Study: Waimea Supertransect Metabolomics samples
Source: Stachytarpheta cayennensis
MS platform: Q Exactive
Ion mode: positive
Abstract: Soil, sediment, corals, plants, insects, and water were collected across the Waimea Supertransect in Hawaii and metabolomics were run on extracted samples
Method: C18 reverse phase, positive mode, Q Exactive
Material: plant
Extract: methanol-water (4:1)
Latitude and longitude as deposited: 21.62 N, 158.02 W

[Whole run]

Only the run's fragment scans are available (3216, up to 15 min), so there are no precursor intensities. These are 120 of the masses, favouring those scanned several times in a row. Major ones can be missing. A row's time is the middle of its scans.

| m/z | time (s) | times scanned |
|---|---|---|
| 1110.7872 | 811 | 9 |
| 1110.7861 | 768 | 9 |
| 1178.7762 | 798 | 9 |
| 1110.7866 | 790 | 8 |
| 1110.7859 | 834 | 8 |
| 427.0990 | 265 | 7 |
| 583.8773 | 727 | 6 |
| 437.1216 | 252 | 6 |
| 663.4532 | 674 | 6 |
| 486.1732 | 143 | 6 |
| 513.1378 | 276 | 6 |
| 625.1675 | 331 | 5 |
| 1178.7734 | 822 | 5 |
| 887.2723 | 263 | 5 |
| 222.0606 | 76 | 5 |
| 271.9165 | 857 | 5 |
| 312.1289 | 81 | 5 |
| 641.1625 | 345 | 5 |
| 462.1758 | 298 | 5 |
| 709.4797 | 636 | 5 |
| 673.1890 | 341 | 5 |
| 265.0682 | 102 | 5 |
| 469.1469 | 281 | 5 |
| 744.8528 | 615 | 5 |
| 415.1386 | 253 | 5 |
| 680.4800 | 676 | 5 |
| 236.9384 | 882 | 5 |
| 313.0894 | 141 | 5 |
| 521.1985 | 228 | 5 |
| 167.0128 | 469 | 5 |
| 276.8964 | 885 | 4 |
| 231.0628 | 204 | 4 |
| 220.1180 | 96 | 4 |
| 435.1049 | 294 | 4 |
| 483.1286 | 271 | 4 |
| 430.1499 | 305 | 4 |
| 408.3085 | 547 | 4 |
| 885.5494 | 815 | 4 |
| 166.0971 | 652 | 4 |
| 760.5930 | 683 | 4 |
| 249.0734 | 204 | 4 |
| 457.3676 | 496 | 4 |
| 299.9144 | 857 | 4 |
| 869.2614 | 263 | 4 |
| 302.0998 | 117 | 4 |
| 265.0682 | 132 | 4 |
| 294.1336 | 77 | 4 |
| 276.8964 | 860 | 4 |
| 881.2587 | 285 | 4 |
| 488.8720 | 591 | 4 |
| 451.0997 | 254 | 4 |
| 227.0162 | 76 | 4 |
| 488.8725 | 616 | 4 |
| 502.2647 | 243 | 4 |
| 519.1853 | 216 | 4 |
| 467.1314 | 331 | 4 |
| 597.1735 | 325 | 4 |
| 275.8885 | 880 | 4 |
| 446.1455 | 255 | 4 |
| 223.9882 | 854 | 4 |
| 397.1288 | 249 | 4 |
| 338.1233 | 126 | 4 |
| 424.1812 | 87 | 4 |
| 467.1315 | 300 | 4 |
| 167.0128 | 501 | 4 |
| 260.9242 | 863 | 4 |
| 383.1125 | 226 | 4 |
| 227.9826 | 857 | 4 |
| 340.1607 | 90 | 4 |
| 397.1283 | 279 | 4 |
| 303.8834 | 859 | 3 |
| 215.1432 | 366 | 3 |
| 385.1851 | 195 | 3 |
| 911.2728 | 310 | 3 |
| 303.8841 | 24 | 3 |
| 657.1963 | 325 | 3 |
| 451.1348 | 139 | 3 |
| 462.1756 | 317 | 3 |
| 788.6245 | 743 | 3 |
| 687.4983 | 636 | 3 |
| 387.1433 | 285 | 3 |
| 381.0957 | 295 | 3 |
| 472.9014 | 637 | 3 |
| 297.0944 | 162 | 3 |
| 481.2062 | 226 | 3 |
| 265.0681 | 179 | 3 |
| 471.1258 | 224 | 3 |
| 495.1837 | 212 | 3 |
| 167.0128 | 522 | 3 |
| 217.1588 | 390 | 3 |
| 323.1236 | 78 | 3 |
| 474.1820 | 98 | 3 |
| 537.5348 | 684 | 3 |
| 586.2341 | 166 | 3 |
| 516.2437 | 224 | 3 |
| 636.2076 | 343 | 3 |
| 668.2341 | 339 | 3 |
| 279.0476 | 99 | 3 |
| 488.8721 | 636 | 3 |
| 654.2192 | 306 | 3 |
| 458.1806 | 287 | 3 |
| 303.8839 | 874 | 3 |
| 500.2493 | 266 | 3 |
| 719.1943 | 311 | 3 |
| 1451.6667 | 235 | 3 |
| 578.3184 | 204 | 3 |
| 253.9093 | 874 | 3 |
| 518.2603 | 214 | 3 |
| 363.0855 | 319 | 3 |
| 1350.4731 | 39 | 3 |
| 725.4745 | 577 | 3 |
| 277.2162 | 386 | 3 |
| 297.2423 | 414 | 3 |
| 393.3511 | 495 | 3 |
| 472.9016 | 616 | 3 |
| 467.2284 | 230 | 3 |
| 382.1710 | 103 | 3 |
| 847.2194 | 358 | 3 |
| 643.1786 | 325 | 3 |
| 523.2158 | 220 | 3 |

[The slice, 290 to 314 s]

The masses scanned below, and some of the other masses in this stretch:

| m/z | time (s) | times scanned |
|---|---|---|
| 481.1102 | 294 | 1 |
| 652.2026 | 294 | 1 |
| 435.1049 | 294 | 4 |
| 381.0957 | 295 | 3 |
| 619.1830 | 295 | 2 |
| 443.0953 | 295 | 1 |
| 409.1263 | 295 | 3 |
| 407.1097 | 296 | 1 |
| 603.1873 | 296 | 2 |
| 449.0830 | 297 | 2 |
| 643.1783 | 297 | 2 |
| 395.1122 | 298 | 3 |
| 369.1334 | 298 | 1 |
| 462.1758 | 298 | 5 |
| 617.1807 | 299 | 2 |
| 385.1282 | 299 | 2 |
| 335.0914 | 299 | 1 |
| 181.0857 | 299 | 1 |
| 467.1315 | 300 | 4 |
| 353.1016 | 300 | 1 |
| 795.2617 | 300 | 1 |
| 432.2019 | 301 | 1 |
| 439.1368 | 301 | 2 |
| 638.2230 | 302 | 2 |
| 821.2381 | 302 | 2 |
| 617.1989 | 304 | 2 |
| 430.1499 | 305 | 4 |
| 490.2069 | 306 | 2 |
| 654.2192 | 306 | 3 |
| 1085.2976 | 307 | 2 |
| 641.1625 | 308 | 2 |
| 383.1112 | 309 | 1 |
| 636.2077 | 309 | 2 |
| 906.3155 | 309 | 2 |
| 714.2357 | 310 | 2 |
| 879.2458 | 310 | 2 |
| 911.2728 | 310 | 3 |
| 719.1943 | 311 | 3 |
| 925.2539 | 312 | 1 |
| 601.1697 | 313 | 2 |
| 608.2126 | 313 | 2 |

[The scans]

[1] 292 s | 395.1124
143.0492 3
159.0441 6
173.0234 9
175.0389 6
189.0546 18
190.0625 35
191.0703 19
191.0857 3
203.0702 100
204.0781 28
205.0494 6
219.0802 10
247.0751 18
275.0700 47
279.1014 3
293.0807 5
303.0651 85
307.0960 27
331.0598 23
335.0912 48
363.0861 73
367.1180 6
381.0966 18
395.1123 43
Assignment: The ion is C22H19O7+. Estimated probability 0.94.
Fragment ions: m/z 159.0441 C10H7O2+; m/z 175.0389 C10H7O3+; m/z 189.0546 C11H9O3+; m/z 190.0625 C11H10O3+•; m/z 191.0703 C11H11O3+; m/z 203.0702 C12H11O3+; m/z 204.0781 C12H12O3+•; m/z 205.0494 C11H9O4+; m/z 219.0802 C16H11O+; m/z 247.0751 C17H11O2+; m/z 275.0700 C18H11O3+; m/z 293.0807 C18H13O4+; m/z 303.0651 C19H11O4+ (C3H8O3 lost); m/z 331.0598 C20H11O5+; m/z 335.0912 C20H15O5+ (C2H4O2 lost); m/z 363.0861 C21H15O6+ (CH4O lost); m/z 367.1180 C21H19O6+ (CO lost); m/z 381.0966 C21H17O7+ (CH2 lost); m/z 395.1123 C22H19O7+ precursor

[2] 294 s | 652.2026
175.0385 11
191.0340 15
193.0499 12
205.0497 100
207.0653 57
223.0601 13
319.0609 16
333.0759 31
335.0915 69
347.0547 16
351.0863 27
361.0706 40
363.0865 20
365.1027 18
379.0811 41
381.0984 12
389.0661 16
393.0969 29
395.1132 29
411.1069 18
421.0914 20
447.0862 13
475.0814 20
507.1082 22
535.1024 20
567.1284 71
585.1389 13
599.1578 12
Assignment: Likely formula C33H30O13 ([M+NH4]+, ion C33H34NO13+). Estimated probability 0.88.
Fragment ions: m/z 175.0385 C10H7O3+; m/z 191.0340 C10H7O4+; m/z 193.0499 C10H9O4+; m/z 205.0497 C11H9O4+; m/z 207.0653 C11H11O4+; m/z 223.0601 C11H11O5+; m/z 319.0609 C19H11O5+; m/z 333.0759 C20H13O5+; m/z 335.0915 C20H15O5+; m/z 347.0547 C20H11O6+; m/z 351.0863 C20H15O6+; m/z 361.0706 C21H13O6+; m/z 363.0865 C21H15O6+; m/z 365.1027 C21H17O6+; m/z 379.0811 C21H15O7+; m/z 381.0984 C21H17O7+; m/z 389.0661 C22H13O7+; m/z 393.0969 C22H17O7+; m/z 395.1132 C22H19O7+; m/z 411.1069 C22H19O8+; m/z 421.0914 C23H17O8+; m/z 507.1082 C30H19O8+; m/z 535.1024 C31H19O9+; m/z 567.1284 C32H23O10+; m/z 585.1389 C32H25O11+; m/z 599.1578 C33H27O11+ (2 H2O + NH3 lost)

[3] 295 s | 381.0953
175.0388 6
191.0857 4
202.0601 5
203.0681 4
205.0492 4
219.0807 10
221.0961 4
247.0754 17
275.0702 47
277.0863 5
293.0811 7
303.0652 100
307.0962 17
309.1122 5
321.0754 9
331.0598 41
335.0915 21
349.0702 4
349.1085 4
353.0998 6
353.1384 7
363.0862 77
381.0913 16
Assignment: Ion formula probably C21H17O7+. Estimated probability 0.66.
Fragment ions: m/z 175.0388 C10H7O3+; m/z 191.0857 C15H11+; m/z 219.0807 C16H11O+; m/z 221.0961 C16H13O+; m/z 247.0754 C17H11O2+; m/z 275.0702 C18H11O3+; m/z 277.0863 C18H13O3+; m/z 293.0811 C18H13O4+ (C3H4O3 lost); m/z 303.0652 C19H11O4+ (C2H6O3 lost); m/z 307.0962 C19H15O4+ (C2H2O3 lost); m/z 309.1122 C19H17O4+ (C2O3 lost); m/z 321.0754 C19H13O5+ (C2H4O2 lost); m/z 331.0598 C20H11O5+; m/z 335.0915 C20H15O5+ (CH2O2 lost); m/z 349.0702 C20H13O6+ (CH4O lost); m/z 363.0862 C21H15O6+ (H2O lost)

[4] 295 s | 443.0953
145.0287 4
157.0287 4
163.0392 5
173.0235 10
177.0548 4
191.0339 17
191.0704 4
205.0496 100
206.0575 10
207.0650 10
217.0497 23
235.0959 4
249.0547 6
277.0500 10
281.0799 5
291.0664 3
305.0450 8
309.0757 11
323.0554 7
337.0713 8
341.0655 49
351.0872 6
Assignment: Ion formula probably C22H19O10+. Estimated probability 0.54.
Fragment ions: m/z 163.0392 C9H7O3+; m/z 191.0339 C10H7O4+; m/z 205.0496 C11H9O4+; m/z 207.0650 C11H11O4+; m/z 217.0497 C12H9O4+; m/z 249.0547 C16H9O3+; m/z 277.0500 C17H9O4+; m/z 309.0757 C18H13O5+; m/z 323.0554 C18H11O6+; m/z 337.0713 C19H13O6+; m/z 341.0655 C18H13O7+; m/z 351.0872 C20H15O6+ (C2H4O4 lost)

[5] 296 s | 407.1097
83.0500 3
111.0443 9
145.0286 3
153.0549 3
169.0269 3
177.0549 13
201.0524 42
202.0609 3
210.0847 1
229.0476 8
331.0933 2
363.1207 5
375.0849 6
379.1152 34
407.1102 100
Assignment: The ion is C21H20NaO7+. Another ion of the same compound would help confirm this. Estimated probability 0.97.
Fragment ions: m/z 83.0500 C5H7O+; m/z 111.0443 C6H7O2+; m/z 145.0286 C9H5O2+; m/z 153.0549 C8H9O3+; m/z 169.0269 C9H6NaO2+; m/z 177.0549 C10H9O3+; m/z 201.0524 C10H10NaO3+; m/z 229.0476 C11H10NaO4+; m/z 363.1207 C20H20NaO5+ (CO2 lost); m/z 375.0849 C20H16NaO6+ (CH4O lost); m/z 379.1152 C20H20NaO6+ (CO lost); m/z 407.1102 C21H20NaO7+ precursor

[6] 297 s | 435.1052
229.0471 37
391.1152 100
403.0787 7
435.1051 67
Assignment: Likely formula C22H20O8 ([M+Na]+, ion C22H20NaO8+). Estimated probability 0.91.
Fragment ions: m/z 229.0471 C11H10NaO4+; m/z 391.1152 C21H20NaO6+ (CO2 lost); m/z 403.0787 C21H16NaO7+ (CH4O lost); m/z 435.1051 C22H20NaO8+ precursor

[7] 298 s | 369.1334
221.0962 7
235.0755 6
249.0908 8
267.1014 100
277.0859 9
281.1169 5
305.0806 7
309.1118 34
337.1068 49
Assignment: The ion is C21H21O6+. Estimated probability 0.97.
Fragment ions: m/z 221.0962 C16H13O+; m/z 235.0755 C16H11O2+; m/z 249.0908 C17H13O2+; m/z 267.1014 C17H15O3+; m/z 277.0859 C18H13O3+ (C3H8O3 lost); m/z 281.1169 C18H17O3+ (C3H4O3 lost); m/z 305.0806 C19H13O4+; m/z 309.1118 C19H17O4+ (C2H4O2 lost); m/z 337.1068 C20H17O5+ (CH4O lost)

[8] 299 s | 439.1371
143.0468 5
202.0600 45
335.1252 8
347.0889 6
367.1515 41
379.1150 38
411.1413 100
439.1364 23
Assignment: Likely formula C22H24O8 ([M+Na]+, ion C22H24NaO8+). Estimated probability 0.81.
Fragment ions: m/z 143.0468 C8H8NaO+; m/z 202.0600 C10H11NaO3+•; m/z 335.1252 C19H20NaO4+; m/z 347.0889 C19H16NaO5+ (C3H8O3 lost); m/z 367.1515 C20H24NaO5+ (C2O3 lost); m/z 379.1150 C20H20NaO6+ (C2H4O2 lost); m/z 411.1413 C21H24NaO7+ (CO lost); m/z 439.1364 C22H24NaO8+ precursor

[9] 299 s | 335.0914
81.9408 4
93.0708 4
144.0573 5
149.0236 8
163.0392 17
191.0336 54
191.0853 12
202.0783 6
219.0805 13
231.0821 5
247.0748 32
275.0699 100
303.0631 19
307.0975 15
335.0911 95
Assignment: The ion is C20H15O5+.

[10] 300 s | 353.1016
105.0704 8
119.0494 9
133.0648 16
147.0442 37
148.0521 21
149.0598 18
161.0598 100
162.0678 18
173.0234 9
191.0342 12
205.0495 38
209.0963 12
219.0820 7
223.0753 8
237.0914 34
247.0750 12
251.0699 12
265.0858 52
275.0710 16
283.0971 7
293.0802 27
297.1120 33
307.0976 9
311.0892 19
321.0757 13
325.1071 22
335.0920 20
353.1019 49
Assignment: Likely formula C20H16O6 ([M+H]+, ion C20H17O6+). Estimated probability 0.76.
Candidates for C20H16O6 [M+H]+, with the chance of each: Viridin, COC1C(=O)c2coc3c2C(C)(c2ccc4c(c2C3=O)CCC4=O)C1O 0.08; COc1cccc2c1OC(=O)C1C3C(=O)Oc4c(OC)cccc4C3C21 0.04; not listed 0.88
Fragment ions: m/z 105.0704 C8H9+; m/z 119.0494 C8H7O+; m/z 133.0648 C9H9O+; m/z 147.0442 C9H7O2+; m/z 148.0521 C9H8O2+•; m/z 149.0598 C9H9O2+; m/z 161.0598 C10H9O2+; m/z 162.0678 C10H10O2+•; m/z 191.0342 C10H7O4+; m/z 205.0495 C11H9O4+; m/z 209.0963 C15H13O+; m/z 223.0753 C15H11O2+; m/z 237.0914 C16H13O2+; m/z 247.0750 C17H11O2+; m/z 251.0699 C16H11O3+; m/z 265.0858 C17H13O3+ (C3H4O3 lost); m/z 275.0710 C18H11O3+ (C2H6O3 lost); m/z 283.0971 C17H15O4+ (C3H2O2 lost); m/z 297.1120 C18H17O4+ (C2O2 lost); m/z 307.0976 C19H15O4+ (CH2O2 lost); m/z 321.0757 C19H13O5+ (CH4O lost); m/z 325.1071 C19H17O5+ (CO lost); m/z 335.0920 C20H15O5+ (H2O lost); m/z 353.1019 C20H17O6+ precursor

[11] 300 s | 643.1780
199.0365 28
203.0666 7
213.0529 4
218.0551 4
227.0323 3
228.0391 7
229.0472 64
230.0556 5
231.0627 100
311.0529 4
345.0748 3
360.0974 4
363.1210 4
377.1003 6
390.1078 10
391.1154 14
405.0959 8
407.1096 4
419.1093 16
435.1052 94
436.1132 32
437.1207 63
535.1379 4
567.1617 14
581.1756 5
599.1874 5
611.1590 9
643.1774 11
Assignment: Likely formula C33H32O12 ([M+Na]+, ion C33H32NaO12+). Estimated probability 0.85.
Fragment ions: m/z 199.0365 C10H8NaO3+; m/z 213.0529 C11H10NaO3+; m/z 229.0472 C11H10NaO4+; m/z 231.0627 C11H12NaO4+; m/z 377.1003 C20H18NaO6+; m/z 390.1078 C21H19NaO6+•; m/z 391.1154 C21H20NaO6+; m/z 405.0959 C21H18NaO7+; m/z 407.1096 C21H20NaO7+; m/z 435.1052 C22H20NaO8+; m/z 436.1132 C22H21NaO8+•; m/z 437.1207 C22H22NaO8+; m/z 535.1379 C30H24NaO8+; m/z 643.1774 C33H32NaO12+ precursor

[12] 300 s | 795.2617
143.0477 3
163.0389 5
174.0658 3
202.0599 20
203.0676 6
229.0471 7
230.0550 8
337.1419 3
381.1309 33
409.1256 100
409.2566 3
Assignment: The ion is C42H44NaO14+. Estimated probability 0.92.
Fragment ions: m/z 163.0389 C9H7O3+; m/z 202.0599 C10H11NaO3+•; m/z 203.0676 C10H12NaO3+; m/z 229.0471 C11H10NaO4+; m/z 381.1309 C20H22NaO6+; m/z 409.1256 C21H22NaO7+

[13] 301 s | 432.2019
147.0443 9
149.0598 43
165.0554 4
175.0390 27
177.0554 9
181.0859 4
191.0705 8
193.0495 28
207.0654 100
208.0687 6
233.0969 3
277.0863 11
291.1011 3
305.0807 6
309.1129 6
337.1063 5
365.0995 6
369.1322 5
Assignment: Likely formula C23H26O7 ([M+NH4]+, ion C23H30NO7+). Estimated probability 0.87.
Fragment ions: m/z 147.0443 C9H7O2+; m/z 149.0598 C9H9O2+; m/z 175.0390 C10H7O3+; m/z 177.0554 C10H9O3+; m/z 191.0705 C11H11O3+; m/z 193.0495 C10H9O4+; m/z 207.0654 C11H11O4+

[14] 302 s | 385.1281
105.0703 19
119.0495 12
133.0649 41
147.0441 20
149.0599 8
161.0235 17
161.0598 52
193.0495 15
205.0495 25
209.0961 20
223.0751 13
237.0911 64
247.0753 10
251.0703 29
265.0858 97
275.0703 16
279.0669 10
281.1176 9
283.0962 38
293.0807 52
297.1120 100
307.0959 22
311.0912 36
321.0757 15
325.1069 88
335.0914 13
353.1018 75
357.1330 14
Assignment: The ion is C21H21O7+. Estimated probability 0.99.
Fragment ions: m/z 105.0703 C8H9+; m/z 119.0495 C8H7O+; m/z 133.0649 C9H9O+; m/z 147.0441 C9H7O2+; m/z 149.0599 C9H9O2+; m/z 161.0235 C9H5O3+; m/z 161.0598 C10H9O2+; m/z 193.0495 C10H9O4+; m/z 205.0495 C11H9O4+; m/z 209.0961 C15H13O+; m/z 223.0751 C15H11O2+; m/z 237.0911 C16H13O2+; m/z 247.0753 C17H11O2+; m/z 251.0703 C16H11O3+; m/z 265.0858 C17H13O3+; m/z 275.0703 C18H11O3+; m/z 279.0669 C17H11O4+; m/z 281.1176 C18H17O3+; m/z 283.0962 C17H15O4+; m/z 293.0807 C18H13O4+ (C3H8O3 lost); m/z 297.1120 C18H17O4+ (C3H4O3 lost); m/z 311.0912 C18H15O5+ (C3H6O2 lost); m/z 321.0757 C19H13O5+; m/z 325.1069 C19H17O5+ (C2H4O2 lost); m/z 335.0914 C20H15O5+; m/z 353.1018 C20H17O6+ (CH4O lost); m/z 357.1330 C20H21O6+ (CO lost)

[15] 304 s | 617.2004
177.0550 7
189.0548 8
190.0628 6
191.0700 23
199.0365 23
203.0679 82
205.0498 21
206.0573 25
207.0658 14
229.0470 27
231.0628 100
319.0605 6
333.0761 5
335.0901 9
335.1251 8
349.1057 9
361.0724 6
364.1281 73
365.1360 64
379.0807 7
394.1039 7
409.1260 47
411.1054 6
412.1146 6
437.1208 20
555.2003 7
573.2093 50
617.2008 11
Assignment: Likely formula C32H34O11 ([M+Na]+, ion C32H34NaO11+). Estimated probability 0.92.
Fragment ions: m/z 177.0550 C10H9O3+; m/z 189.0548 C11H9O3+; m/z 191.0700 C11H11O3+; m/z 199.0365 C10H8NaO3+; m/z 203.0679 C10H12NaO3+; m/z 205.0498 C11H9O4+; m/z 206.0573 C11H10O4+•; m/z 207.0658 C11H11O4+; m/z 229.0470 C11H10NaO4+; m/z 231.0628 C11H12NaO4+; m/z 319.0605 C19H11O5+; m/z 333.0761 C20H13O5+; m/z 335.0901 C18H16NaO5+; m/z 335.1251 C19H20NaO4+; m/z 349.1057 C19H18NaO5+; m/z 361.0724 C21H13O6+; m/z 364.1281 C20H21NaO5+•; m/z 365.1360 C20H22NaO5+; m/z 379.0807 C19H16NaO7+; m/z 409.1260 C21H22NaO7+; m/z 411.1054 C20H20NaO8+; m/z 437.1208 C22H22NaO8+; m/z 555.2003 C31H32NaO8+ (CH2O3 lost); m/z 573.2093 C31H34NaO9+ (CO2 lost); m/z 617.2008 C32H34NaO11+ precursor

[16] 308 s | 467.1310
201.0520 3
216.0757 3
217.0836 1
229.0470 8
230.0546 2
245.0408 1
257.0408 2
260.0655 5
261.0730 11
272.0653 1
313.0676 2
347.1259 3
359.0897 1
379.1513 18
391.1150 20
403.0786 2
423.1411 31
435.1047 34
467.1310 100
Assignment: Likely formula C23H24O9 ([M+Na]+, ion C23H24NaO9+). Estimated probability 0.97.
Fragment ions: m/z 201.0520 C10H10NaO3+; m/z 229.0470 C11H10NaO4+; m/z 260.0655 C12H13NaO5+•; m/z 261.0730 C12H14NaO5+; m/z 347.1259 C20H20NaO4+; m/z 379.1513 C21H24NaO5+ (C2O4 lost); m/z 391.1150 C21H20NaO6+ (C2H4O3 lost); m/z 423.1411 C22H24NaO7+ (CO2 lost); m/z 435.1047 C22H20NaO8+ (CH4O lost); m/z 467.1310 C23H24NaO9+ precursor

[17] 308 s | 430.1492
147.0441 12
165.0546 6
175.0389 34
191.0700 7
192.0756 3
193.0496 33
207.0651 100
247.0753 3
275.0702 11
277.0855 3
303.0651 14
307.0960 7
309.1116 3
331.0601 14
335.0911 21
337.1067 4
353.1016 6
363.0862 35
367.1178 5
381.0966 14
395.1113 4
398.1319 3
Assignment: The ion is C22H24NO8+. Estimated probability 0.98.
Fragment ions: m/z 147.0441 C9H7O2+; m/z 165.0546 C9H9O3+; m/z 175.0389 C10H7O3+; m/z 191.0700 C11H11O3+; m/z 193.0496 C10H9O4+; m/z 207.0651 C11H11O4+; m/z 303.0651 C19H11O4+; m/z 331.0601 C20H11O5+; m/z 335.0911 C20H15O5+; m/z 337.1067 C20H17O5+ (C2H7NO3 lost); m/z 353.1016 C20H17O6+ (C2H7NO2 lost); m/z 363.0862 C21H15O6+; m/z 367.1178 C21H19O6+ (CH5NO2 lost); m/z 381.0966 C21H17O7+

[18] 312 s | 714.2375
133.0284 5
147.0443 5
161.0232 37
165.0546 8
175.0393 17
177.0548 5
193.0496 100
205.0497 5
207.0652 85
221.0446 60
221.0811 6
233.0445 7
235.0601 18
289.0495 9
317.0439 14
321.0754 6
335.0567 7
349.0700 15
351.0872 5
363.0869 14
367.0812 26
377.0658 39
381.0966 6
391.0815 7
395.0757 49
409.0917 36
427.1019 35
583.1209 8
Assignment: Likely formula C35H36O15 ([M+NH4]+, ion C35H40NO15+). Estimated probability 0.90.
Fragment ions: m/z 133.0284 C8H5O2+; m/z 147.0443 C9H7O2+; m/z 161.0232 C9H5O3+; m/z 165.0546 C9H9O3+; m/z 175.0393 C10H7O3+; m/z 177.0548 C10H9O3+; m/z 193.0496 C10H9O4+; m/z 205.0497 C11H9O4+; m/z 207.0652 C11H11O4+; m/z 221.0446 C11H9O5+; m/z 221.0811 C12H13O4+; m/z 233.0445 C12H9O5+; m/z 235.0601 C12H11O5+; m/z 321.0754 C19H13O5+; m/z 335.0567 C19H11O6+; m/z 351.0872 C20H15O6+; m/z 363.0869 C21H15O6+; m/z 367.0812 C20H15O7+; m/z 377.0658 C21H13O7+; m/z 381.0966 C21H17O7+; m/z 391.0815 C22H15O7+; m/z 395.0757 C21H15O8+; m/z 409.0917 C22H17O8+; m/z 427.1019 C22H19O9+

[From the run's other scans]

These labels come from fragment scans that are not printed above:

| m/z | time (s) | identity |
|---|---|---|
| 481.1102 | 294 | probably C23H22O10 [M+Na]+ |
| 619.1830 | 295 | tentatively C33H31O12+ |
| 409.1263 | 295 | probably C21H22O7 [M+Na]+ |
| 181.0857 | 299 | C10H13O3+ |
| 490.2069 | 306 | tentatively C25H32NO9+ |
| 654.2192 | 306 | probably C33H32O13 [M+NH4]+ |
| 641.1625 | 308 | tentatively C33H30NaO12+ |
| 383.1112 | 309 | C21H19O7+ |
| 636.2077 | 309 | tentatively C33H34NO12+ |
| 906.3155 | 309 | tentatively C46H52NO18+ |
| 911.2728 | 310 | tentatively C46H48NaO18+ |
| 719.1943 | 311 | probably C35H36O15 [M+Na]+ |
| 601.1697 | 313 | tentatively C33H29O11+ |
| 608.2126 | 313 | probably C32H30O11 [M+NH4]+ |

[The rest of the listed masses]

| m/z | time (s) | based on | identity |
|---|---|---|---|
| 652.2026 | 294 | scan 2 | probably C33H30O13 [M+NH4]+ |
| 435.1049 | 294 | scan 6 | probably C22H20O8 [M+Na]+ |
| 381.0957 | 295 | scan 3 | tentatively C21H17O7+ |
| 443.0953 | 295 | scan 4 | tentatively C22H19O10+ |
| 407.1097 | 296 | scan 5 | probably C21H20NaO7+ |
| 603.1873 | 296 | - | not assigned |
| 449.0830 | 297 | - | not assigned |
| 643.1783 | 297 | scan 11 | probably C33H32O12 [M+Na]+ |
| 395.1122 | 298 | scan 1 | C22H19O7+ |
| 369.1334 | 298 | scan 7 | C21H21O6+ |
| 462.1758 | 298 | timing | probably [M+NH4]+ of the molecule that gives 467.1315 (C23H24O9) |
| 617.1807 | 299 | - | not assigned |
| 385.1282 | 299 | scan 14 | C21H21O7+ |
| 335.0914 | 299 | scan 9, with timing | probably [M+H-H2O]+ of the molecule that gives 353.1016 (C20H16O6) |
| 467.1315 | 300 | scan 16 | probably C23H24O9 [M+Na]+ |
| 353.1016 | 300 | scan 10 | probably C20H16O6 [M+H]+ |
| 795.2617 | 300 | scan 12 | C42H44NaO14+ |
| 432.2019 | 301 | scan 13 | probably C23H26O7 [M+NH4]+ |
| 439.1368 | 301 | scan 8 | probably C22H24O8 [M+Na]+ |
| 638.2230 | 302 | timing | probably [M+NH4]+ of the molecule that gives 643.1783 (C33H32O12) |
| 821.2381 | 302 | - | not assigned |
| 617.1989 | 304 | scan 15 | probably C32H34O11 [M+Na]+ |
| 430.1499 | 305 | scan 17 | C22H24NO8+ |
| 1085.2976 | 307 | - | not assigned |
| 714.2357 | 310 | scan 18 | probably C35H36O15 [M+NH4]+ |
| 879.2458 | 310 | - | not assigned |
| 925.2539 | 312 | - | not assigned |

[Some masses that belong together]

- At 297 s, 2 masses probably come from one molecule, C33H32O12: 643.1783 [M+Na]+ and 638.2230 [M+NH4]+.
- At 300 s, 2 masses probably come from one molecule, C23H24O9: 467.1315 [M+Na]+ and 462.1758 [M+NH4]+.
- At 300 s, 2 masses probably come from one molecule, C20H16O6: 353.1016 [M+H]+ and 335.0914 [M+H-H2O]+.